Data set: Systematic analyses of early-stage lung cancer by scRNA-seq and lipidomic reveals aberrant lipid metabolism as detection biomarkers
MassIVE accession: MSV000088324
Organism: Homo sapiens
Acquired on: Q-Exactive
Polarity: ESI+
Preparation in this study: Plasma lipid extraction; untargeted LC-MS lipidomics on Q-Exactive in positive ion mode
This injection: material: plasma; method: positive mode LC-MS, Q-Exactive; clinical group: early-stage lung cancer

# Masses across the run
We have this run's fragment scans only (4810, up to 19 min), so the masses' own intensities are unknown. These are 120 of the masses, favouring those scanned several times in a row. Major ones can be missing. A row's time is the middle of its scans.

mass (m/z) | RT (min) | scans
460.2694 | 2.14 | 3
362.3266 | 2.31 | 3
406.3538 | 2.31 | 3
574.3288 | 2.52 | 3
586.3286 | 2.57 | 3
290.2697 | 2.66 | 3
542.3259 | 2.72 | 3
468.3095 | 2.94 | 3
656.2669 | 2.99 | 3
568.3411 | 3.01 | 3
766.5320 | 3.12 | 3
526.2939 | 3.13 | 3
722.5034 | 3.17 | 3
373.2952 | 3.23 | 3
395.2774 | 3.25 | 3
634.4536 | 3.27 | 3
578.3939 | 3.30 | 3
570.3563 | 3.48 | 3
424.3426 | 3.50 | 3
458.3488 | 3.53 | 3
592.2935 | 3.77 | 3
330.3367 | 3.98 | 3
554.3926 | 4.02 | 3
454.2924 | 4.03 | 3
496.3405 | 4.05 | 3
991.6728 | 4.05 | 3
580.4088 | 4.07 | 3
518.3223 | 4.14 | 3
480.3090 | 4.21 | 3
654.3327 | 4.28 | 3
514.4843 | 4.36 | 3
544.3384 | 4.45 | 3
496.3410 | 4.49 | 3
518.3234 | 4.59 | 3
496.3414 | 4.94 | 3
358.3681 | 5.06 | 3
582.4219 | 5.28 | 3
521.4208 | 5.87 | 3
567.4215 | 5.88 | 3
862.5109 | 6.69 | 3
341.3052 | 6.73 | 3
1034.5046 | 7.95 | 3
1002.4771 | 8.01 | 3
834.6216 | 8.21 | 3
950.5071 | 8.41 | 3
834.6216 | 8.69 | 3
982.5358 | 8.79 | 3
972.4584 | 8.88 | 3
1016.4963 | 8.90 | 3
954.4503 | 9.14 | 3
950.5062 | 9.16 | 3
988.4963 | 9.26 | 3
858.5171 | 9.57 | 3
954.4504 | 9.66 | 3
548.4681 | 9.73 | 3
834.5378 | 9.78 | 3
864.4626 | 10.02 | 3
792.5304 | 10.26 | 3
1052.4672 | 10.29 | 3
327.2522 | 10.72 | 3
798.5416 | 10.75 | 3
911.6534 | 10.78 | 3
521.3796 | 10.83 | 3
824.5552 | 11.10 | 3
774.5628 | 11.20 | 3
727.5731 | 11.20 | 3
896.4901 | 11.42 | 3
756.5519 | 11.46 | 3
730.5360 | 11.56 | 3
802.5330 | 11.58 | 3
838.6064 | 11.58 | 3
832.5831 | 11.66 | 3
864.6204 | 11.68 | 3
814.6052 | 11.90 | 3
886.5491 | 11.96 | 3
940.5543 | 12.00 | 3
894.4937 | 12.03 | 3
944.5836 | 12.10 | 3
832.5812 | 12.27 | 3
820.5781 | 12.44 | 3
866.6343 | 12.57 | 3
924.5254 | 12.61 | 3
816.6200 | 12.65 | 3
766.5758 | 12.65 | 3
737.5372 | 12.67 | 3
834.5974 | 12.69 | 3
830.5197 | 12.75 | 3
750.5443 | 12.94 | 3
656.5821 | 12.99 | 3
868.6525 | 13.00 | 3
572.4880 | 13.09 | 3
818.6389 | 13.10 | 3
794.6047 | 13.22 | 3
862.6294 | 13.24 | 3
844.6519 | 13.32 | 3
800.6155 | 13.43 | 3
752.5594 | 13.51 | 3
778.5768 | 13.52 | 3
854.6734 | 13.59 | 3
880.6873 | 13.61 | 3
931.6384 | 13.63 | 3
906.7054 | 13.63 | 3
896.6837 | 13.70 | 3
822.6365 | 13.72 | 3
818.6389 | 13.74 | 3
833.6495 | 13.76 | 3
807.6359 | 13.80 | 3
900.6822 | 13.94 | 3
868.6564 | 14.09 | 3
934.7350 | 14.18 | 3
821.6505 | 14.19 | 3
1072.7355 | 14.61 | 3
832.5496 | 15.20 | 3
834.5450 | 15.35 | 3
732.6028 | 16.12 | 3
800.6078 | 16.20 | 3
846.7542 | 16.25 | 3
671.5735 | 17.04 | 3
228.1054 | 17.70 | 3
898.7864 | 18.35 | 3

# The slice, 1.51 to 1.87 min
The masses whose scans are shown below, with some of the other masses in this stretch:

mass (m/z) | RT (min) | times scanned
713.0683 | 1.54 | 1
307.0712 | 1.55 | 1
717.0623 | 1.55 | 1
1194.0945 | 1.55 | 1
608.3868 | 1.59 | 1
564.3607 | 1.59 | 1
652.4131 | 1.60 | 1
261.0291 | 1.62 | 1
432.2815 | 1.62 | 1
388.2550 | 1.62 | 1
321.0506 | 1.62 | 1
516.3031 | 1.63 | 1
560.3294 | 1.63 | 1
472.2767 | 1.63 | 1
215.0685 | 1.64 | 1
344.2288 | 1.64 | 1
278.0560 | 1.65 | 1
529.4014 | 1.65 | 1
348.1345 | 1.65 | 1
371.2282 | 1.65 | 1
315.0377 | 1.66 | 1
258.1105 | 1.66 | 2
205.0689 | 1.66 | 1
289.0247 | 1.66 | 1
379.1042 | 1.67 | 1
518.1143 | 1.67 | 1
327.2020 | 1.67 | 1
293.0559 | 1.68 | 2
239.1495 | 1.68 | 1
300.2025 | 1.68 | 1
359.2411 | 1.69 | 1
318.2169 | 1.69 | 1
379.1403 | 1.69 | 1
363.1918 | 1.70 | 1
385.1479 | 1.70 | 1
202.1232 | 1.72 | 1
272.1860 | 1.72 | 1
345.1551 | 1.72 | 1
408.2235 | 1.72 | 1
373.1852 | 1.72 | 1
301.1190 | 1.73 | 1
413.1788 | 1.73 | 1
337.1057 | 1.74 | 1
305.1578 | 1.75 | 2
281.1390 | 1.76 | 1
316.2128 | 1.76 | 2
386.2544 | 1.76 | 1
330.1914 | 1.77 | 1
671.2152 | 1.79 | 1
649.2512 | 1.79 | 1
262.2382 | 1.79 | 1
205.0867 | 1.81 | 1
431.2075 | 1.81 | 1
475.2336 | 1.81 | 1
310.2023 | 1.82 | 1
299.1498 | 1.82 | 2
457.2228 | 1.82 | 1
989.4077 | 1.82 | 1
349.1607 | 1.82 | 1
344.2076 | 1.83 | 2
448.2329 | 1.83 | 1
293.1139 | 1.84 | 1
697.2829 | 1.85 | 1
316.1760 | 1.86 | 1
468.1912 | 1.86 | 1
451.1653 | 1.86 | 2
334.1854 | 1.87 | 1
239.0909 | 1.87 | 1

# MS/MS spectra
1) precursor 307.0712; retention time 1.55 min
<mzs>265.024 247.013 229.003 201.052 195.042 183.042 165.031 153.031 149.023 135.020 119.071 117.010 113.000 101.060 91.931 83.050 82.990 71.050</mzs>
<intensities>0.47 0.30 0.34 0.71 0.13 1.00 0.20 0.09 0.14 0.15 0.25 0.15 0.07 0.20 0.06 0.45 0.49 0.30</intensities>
Losses from the precursor: C3H6 to 265.024. Low-mass fragments fit 119.071 C5H11O3+.

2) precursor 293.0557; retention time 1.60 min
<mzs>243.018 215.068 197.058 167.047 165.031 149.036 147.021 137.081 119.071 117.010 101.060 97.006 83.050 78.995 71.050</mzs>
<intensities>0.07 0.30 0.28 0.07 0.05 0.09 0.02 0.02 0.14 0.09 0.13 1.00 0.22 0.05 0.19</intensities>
C7H19O8P2+; most likely C7H18O8P2 as [M+H]+. No structure assigned. A better scan would help confirm this.
Chance of each structure for C7H18O8P2 [M+H]+: CP(=O)(O)OCC(CO)(CO)COP(C)(=O)O 0.37; other 0.63

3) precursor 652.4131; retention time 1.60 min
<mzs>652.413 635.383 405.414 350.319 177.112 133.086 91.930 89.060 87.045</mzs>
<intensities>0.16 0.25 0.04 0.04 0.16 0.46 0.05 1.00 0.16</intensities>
[M+NH4]+ of C28H58O15, probably HO-PEG14-OH, OCCOCCOCCOCCOCCOCCOCCOCCOCCOCCOCCOCCOCCOCCO.
Chance of each structure for C28H58O15 [M+NH4]+: HO-PEG14-OH, OCCOCCOCCOCCOCCOCCOCCOCCOCCOCCOCCOCCOCCOCCO 0.84; other 0.16

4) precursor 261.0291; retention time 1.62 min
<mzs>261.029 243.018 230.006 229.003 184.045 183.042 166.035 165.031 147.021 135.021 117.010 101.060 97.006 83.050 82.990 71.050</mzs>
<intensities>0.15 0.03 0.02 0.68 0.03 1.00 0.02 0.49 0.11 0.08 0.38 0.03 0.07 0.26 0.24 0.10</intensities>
Reads as calcium adduct ion (CaC8H13O7+).

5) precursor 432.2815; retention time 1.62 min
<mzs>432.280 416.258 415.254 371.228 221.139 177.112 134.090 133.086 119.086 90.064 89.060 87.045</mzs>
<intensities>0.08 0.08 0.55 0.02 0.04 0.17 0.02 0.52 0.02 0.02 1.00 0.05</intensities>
Losses from the precursor: NH3 to 415.254. [M+NH4]+ of C18H38O10, probably Nonaethylene glycol, OCCOCCOCCOCCOCCOCCOCCOCCOCCO.
Chance of each structure for C18H38O10 [M+NH4]+: Nonaethylene glycol, OCCOCCOCCOCCOCCOCCOCCOCCOCCO 0.87; other 0.13

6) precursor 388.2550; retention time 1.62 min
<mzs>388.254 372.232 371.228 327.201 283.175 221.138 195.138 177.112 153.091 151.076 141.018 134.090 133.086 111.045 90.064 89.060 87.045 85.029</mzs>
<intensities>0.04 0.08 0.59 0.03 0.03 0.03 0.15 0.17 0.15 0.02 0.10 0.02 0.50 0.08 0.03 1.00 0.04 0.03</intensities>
Losses from the precursor: NH3 to 371.228. [M+NH4]+ of C16H34O9, probably Octaethylene glycol, OCCOCCOCCOCCOCCOCCOCCOCCO.
Chance of each structure for C16H34O9 [M+NH4]+: Octaethylene glycol, OCCOCCOCCOCCOCCOCCOCCOCCO 0.89; other 0.11

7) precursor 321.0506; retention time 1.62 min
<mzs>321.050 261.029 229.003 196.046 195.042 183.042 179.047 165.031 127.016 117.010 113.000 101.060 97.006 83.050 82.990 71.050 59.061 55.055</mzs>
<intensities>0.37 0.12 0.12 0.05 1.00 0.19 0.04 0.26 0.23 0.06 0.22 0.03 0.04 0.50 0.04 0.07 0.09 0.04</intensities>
Losses from the precursor: C2H4O2 to 261.029. Low-mass fragments fit 59.061 C2H7N2+.

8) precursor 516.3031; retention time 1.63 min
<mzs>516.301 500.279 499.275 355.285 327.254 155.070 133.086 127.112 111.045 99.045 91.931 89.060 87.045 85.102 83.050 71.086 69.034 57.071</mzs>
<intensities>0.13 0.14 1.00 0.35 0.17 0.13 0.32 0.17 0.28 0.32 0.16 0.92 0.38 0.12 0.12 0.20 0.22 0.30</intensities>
C22H46NO12+; most likely C22H42O12 as [M+NH4]+. No structure assigned. A better scan would help confirm this.
Chance of each structure for C22H42O12 [M+NH4]+: OCCOCCOCCOCCOC1COC2C(OCCOCCOCCOCCO)COC12 0.17; O=C(CCCCC(=O)OCCOCCOCCOCCO)OCCOCCOCCOCCO 0.03; other 0.80

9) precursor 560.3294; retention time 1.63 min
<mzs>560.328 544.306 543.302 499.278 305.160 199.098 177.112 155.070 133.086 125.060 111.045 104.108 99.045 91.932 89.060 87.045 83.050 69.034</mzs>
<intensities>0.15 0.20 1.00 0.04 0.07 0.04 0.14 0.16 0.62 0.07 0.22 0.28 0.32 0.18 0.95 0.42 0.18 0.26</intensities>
Ion formula C24H50NO13+; adduct and structure open.

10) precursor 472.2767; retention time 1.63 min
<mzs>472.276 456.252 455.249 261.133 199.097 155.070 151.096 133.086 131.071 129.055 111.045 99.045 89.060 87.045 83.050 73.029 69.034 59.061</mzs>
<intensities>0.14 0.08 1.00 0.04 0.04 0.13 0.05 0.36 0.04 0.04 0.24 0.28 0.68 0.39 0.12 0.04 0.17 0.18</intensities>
Losses from the precursor: NH3 to 455.249. C20H42NO11+; most likely C20H38O11 as [M+NH4]+. No structure assigned.
Chance of each structure for C20H38O11 [M+NH4]+: OCCOCCOCCOCCOC=COC=COCCOCCOCCOCCO (in silico) 0.06; OCCOCCOCCOCCOC1COC2C(OCCOCCOCCO)COC12 (in silico) 0.04; other 0.90

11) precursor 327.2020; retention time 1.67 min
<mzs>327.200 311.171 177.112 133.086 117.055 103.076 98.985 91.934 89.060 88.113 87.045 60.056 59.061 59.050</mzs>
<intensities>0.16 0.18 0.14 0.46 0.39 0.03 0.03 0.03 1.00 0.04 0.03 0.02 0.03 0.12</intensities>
heptaethylene glycol, OCCOCCOCCOCCOCCOCCOCCO; C14H30O8, [M+H]+. No standard was run.
Chance of each structure for C14H30O8 [M+H]+: heptaethylene glycol, OCCOCCOCCOCCOCCOCCOCCO 0.92; other 0.08

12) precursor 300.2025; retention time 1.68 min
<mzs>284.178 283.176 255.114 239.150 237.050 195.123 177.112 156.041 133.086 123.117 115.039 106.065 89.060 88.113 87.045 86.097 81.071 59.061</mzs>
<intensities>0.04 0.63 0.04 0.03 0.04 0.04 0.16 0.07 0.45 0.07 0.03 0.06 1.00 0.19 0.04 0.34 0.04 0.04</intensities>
Ion formula C12H30NO7+; adduct and structure open. Likely class: Organooxygen compounds.

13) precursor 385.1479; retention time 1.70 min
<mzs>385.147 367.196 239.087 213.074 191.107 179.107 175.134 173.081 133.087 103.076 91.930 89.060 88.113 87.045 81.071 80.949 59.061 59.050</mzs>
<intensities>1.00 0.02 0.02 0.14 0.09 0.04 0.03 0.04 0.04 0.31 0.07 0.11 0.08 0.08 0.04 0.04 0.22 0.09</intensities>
C16H26NaO9+; most likely C16H26O9 as [M+Na]+. No structure assigned.
Chance of each structure for C16H26O9 [M+Na]+: O=C(O)CCCCC(=O)OCCOC(=O)CCCCC(=O)OCCO (in silico) 0.10; other 0.90

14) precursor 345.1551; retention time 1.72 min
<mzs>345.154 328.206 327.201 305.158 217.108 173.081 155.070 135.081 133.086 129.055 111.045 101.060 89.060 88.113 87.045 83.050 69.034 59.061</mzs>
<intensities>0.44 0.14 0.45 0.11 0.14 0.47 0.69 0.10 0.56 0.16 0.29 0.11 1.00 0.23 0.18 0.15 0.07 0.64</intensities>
Best ion formula, uncertain: C16H25O8+. The call may need more than this one scan.

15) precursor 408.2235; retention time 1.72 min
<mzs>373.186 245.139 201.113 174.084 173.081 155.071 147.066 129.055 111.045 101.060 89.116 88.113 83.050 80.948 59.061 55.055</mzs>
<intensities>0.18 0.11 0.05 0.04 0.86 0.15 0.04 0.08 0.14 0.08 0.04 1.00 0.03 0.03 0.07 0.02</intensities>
Ion formula C18H34NO9+; adduct and structure open.

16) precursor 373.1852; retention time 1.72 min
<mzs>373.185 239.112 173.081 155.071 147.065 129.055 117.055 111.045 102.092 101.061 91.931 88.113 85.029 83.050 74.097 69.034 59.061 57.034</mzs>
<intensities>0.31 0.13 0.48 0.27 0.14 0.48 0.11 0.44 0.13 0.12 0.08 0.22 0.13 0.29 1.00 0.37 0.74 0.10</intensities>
Low-mass fragments fit 117.055 C5H9O3+, 88.113 C5H14N+, 85.029 C4H5O2+, 74.097 C4H12N+, 59.061 C2H7N2+.

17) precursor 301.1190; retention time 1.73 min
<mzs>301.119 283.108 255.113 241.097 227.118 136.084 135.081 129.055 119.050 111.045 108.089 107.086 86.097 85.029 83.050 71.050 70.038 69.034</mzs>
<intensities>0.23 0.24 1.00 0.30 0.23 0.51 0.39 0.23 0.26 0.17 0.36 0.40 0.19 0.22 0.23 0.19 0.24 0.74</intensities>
Ion formula C16H17N2O4+; adduct and structure open.

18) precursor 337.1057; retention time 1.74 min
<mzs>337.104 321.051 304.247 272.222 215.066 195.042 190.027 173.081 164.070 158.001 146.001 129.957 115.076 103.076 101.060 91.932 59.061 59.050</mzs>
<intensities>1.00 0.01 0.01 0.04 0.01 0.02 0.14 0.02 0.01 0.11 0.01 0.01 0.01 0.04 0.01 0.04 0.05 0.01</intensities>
Ion formula C15H22KO6+; adduct and structure open. Another ion of the same compound would help confirm this.

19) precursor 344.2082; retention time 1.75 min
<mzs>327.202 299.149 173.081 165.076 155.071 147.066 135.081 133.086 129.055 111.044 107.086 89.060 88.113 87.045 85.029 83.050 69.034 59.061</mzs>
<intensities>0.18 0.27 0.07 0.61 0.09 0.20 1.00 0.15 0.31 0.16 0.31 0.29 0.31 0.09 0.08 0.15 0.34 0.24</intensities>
Best ion formula, uncertain: C17H30NO6+.

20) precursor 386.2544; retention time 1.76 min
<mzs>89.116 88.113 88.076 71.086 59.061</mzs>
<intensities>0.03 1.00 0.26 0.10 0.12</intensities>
Low-mass fragments fit 88.113 C5H14N+, 88.076 C4H10NO+, 71.086 C5H11+, 59.061 C2H7N2+. Formula candidates: C21H32N5O2+, score 0.27.

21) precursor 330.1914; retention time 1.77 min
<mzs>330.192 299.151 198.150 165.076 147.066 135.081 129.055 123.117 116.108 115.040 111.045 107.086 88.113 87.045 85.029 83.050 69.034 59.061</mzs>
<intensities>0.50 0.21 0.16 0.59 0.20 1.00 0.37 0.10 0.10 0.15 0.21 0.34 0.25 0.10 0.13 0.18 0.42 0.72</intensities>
Losses from the precursor: CH5N to 299.151, C5H8O4 to 198.150. Best ion formula, uncertain: C16H28NO6+.

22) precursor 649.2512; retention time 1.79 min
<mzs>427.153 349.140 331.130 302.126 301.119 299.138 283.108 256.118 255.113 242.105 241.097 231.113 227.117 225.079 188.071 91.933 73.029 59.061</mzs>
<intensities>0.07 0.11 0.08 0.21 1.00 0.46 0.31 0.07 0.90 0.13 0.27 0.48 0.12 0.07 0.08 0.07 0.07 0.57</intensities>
Best ion formula, uncertain: C33H37N4O10+.

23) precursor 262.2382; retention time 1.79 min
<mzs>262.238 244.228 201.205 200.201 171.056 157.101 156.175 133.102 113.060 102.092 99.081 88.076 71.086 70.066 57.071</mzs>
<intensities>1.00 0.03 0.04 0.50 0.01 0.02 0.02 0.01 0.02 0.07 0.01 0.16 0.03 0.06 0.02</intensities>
[M+H]+ of C14H31NO3; best candidate, uncertain: 2-[2-(2-hydroxyethoxy)ethyl-octylamino]ethanol, CCCCCCCCN(CCO)CCOCCO. Likely class: Organonitrogen compounds.
Chance of each structure for C14H31NO3 [M+H]+: 2-[2-(2-hydroxyethoxy)ethyl-octylamino]ethanol, CCCCCCCCN(CCO)CCOCCO 0.69; other 0.31

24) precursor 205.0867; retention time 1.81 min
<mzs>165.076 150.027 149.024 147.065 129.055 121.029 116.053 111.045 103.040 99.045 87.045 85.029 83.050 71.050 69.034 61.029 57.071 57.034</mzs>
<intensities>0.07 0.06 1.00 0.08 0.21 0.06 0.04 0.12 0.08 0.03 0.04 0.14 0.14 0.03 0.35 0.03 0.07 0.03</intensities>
Ion formula C12H13O3+; adduct and structure open.

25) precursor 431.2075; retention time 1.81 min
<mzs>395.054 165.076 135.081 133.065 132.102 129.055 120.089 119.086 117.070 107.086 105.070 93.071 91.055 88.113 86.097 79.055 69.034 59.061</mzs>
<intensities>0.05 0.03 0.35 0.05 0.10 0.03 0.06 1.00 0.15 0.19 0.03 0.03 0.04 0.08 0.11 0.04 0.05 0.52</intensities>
Low-mass fragments fit 119.086 C9H11+, 117.070 C9H9+, 107.086 C8H11+, 86.097 C5H12N+, 59.061 C2H7N2+. Formula candidates: C25H27N4O3+, score 0.25.

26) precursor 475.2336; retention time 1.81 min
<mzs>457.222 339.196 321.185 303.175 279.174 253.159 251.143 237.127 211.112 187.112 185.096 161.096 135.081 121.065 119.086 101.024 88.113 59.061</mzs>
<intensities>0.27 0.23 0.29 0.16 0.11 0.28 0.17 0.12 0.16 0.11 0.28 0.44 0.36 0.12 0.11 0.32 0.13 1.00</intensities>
Losses from the precursor: H2O to 457.222. [M+H]+ of C26H34O8; best candidate, uncertain: Methylprednisolone hemisuccinate, CC1CC2C(C(O)CC3(C)C2CCC3(O)C(=O)COC(=O)CCC(=O)O)C2(C)C=CC(=O)C=C12. Likely class: Steroids and steroid derivatives.
Chance of each structure for C26H34O8 [M+H]+: Methylprednisolone hemisuccinate, CC1CC2C(C(O)CC3(C)C2CCC3(O)C(=O)COC(=O)CCC(=O)O)C2(C)C=CC(=O)C=C12 0.55; CC1CC2C(C(OC(=O)CCC(=O)O)CC3(C)C2CCC3(O)C(=O)CO)C2(C)C=CC(=O)C=C12 0.10; CC1CC2C(C(O)CC3(C)C2CCC3(OC(=O)CCC(=O)O)C(=O)CO)C2(C)C=CC(=O)C=C12 0.09; CC1=CC(=O)C=C2CCC3C(C(O)CC4(C)C3CCC4(O)C(=O)COC(=O)CCC(=O)O)C12C 0.04; other 0.22

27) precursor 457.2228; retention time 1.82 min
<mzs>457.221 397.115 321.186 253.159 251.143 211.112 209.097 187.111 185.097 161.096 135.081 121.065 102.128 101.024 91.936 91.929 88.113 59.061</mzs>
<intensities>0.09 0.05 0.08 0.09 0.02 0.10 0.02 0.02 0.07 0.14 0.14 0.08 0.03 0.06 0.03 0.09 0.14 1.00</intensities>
Appears at about the same time as scan 26, and together they fit one molecule, C26H34O8, as [M+H]+ there and [M+H-H2O]+ here. So this ion is probably C26H33O7+.

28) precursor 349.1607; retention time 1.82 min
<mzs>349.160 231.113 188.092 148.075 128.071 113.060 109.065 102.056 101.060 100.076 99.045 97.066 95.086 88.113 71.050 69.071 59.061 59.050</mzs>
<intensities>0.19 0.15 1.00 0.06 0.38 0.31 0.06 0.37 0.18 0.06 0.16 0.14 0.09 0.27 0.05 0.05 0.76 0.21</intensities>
C14H25N2O8+; most likely C14H24N2O8 as [M+H]+. No structure assigned.
Chance of each structure for C14H24N2O8 [M+H]+: O=C(O)CCN(CCC(=O)O)CCN(CCC(=O)O)CCC(=O)O 0.39; COC(=O)CN(CCN(CC(=O)OC)CC(=O)OC)CC(=O)OC 0.11; COC(=O)CN(CC(=O)O)CC(C)N(CC(=O)OC)CC(=O)OC 0.03; other 0.47

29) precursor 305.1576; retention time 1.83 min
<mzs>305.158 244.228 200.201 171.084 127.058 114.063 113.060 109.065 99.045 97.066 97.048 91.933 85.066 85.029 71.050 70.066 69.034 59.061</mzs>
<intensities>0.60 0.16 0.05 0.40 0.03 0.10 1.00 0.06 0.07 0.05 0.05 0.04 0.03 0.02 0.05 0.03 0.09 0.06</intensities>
[M+Na]+ of C12H26O7; best candidate, uncertain: Hexaethylene glycol, OCCOCCOCCOCCOCCOCCO. Another ion of the same compound would help confirm this.

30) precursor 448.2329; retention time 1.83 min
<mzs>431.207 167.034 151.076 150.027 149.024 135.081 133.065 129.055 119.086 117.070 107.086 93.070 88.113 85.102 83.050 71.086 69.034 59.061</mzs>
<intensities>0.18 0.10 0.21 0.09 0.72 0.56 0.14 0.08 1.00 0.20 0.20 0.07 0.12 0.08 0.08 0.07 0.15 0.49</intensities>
C24H34NO7+; most likely C24H30O7 as [M+NH4]+. No structure assigned.

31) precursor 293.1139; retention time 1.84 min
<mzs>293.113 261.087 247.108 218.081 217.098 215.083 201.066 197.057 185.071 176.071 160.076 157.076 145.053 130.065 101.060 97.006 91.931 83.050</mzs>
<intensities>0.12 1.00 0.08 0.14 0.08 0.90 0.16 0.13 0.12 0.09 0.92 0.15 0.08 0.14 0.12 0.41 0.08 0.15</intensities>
Reads as calcium adduct ion (CaC11H22N2O3Na+).

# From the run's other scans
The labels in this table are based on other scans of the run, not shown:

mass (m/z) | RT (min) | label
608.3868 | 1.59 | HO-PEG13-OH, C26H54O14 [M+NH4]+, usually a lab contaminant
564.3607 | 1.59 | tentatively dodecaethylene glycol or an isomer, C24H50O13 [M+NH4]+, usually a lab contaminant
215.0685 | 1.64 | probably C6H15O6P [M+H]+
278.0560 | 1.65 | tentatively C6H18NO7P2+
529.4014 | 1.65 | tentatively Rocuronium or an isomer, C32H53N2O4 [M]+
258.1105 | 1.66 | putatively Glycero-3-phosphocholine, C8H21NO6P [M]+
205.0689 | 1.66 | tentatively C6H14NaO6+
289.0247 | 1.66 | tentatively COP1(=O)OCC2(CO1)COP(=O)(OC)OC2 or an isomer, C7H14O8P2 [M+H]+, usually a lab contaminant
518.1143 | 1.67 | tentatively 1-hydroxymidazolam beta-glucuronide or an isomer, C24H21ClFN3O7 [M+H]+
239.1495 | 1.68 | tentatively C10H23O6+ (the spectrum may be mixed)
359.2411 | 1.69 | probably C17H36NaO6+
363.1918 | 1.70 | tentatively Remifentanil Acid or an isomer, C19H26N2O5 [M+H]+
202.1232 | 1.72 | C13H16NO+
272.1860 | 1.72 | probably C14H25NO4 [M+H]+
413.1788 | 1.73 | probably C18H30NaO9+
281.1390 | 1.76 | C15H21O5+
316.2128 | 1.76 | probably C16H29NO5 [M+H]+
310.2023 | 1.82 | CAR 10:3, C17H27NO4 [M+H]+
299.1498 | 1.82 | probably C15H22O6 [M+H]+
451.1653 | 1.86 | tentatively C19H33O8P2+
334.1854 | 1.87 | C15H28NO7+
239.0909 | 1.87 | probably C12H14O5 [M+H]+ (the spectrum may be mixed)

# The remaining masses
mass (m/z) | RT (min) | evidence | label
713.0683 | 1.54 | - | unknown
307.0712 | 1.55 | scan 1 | unknown
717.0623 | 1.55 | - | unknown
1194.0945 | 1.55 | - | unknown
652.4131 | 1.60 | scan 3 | likely HO-PEG14-OH, C28H58O15 [M+NH4]+, usually a lab contaminant
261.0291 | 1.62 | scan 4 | probably a calcium adduct ion
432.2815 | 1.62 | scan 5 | likely Nonaethylene glycol, C18H38O10 [M+NH4]+, usually a lab contaminant
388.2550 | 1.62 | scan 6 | likely Octaethylene glycol, C16H34O9 [M+NH4]+, usually a lab contaminant
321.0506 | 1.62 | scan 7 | unknown
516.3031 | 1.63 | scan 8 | probably C22H42O12 [M+NH4]+
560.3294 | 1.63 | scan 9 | C24H50NO13+
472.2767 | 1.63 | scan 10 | probably C20H38O11 [M+NH4]+
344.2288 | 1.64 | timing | probably [M+NH4]+ of the molecule that gives 327.2020 (heptaethylene glycol), usually a lab contaminant
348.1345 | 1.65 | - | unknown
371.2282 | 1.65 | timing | probably [M+H]+ of the molecule that gives 388.2550 (likely Octaethylene glycol), usually a lab contaminant
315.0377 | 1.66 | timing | probably [M+Na]+ of the molecule that gives 293.0559 (C7H18O8P2)
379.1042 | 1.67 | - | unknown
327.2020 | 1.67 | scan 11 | heptaethylene glycol, C14H30O8 [M+H]+, usually a lab contaminant
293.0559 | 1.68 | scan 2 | probably C7H18O8P2 [M+H]+
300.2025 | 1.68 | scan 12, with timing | probably [M+NH4]+ of the molecule that gives 305.1578 (tentatively Hexaethylene glycol), usually a lab contaminant
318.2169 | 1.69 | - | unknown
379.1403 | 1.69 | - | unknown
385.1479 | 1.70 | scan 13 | probably C16H26O9 [M+Na]+
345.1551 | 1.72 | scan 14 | tentatively C16H25O8+
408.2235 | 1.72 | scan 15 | C18H34NO9+
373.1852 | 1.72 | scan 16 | unknown
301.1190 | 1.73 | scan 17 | C16H17N2O4+
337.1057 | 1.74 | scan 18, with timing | probably [M+K]+ of the molecule that gives 299.1498 (C15H22O6)
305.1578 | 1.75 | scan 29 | tentatively Hexaethylene glycol, C12H26O7 [M+Na]+, usually a lab contaminant
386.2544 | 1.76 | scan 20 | unknown
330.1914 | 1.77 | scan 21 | tentatively C16H28NO6+
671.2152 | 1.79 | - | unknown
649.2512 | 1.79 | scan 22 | tentatively C33H37N4O10+
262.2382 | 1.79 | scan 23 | tentatively 2-[2-(2-hydroxyethoxy)ethyl-octylamino]ethanol, C14H31NO3 [M+H]+, usually a lab contaminant
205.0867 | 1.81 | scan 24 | C12H13O3+
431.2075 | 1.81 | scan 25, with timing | probably [M+H]+ of the molecule that gives 448.2329 (C24H30O7)
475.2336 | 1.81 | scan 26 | tentatively Methylprednisolone hemisuccinate, C26H34O8 [M+H]+
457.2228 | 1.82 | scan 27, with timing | probably [M+H-H2O]+ of the molecule that gives 475.2336 (tentatively Methylprednisolone hemisuccinate)
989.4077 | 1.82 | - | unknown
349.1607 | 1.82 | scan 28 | probably C14H24N2O8 [M+H]+
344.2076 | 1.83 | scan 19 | tentatively C17H30NO6+
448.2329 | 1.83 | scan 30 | probably C24H30O7 [M+NH4]+
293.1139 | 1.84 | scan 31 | probably a calcium adduct ion
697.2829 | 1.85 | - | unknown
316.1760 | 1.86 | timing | probably [M+NH4]+ of the molecule that gives 299.1498 (C15H22O6)
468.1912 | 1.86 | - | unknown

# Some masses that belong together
- At 1.62 min, 2 masses probably come from one molecule, likely Octaethylene glycol (C16H34O9), usually a lab contaminant: 388.2550 [M+NH4]+ and 371.2282 [M+H]+.
- At 1.67 min, 2 masses probably come from one molecule, heptaethylene glycol (C14H30O8), usually a lab contaminant: 327.2020 [M+H]+ and 344.2288 [M+NH4]+.
- At 1.68 min, 2 masses probably come from one molecule, C7H18O8P2: 293.0559 [M+H]+ and 315.0377 [M+Na]+.
- At 1.75 min, 2 masses probably come from one molecule, tentatively Hexaethylene glycol (C12H26O7), usually a lab contaminant: 305.1578 [M+Na]+ and 300.2025 [M+NH4]+.
- At 1.81 min, 2 masses probably come from one molecule, tentatively Methylprednisolone hemisuccinate (C26H34O8): 475.2336 [M+H]+ and 457.2228 [M+H-H2O]+.
- At 1.82 min, 3 masses probably come from one molecule, C15H22O6: 299.1498 [M+H]+, 316.1760 [M+NH4]+ and 337.1057 [M+K]+.
- At 1.83 min, 2 masses probably come from one molecule, C24H30O7: 448.2329 [M+NH4]+ and 431.2075 [M+H]+.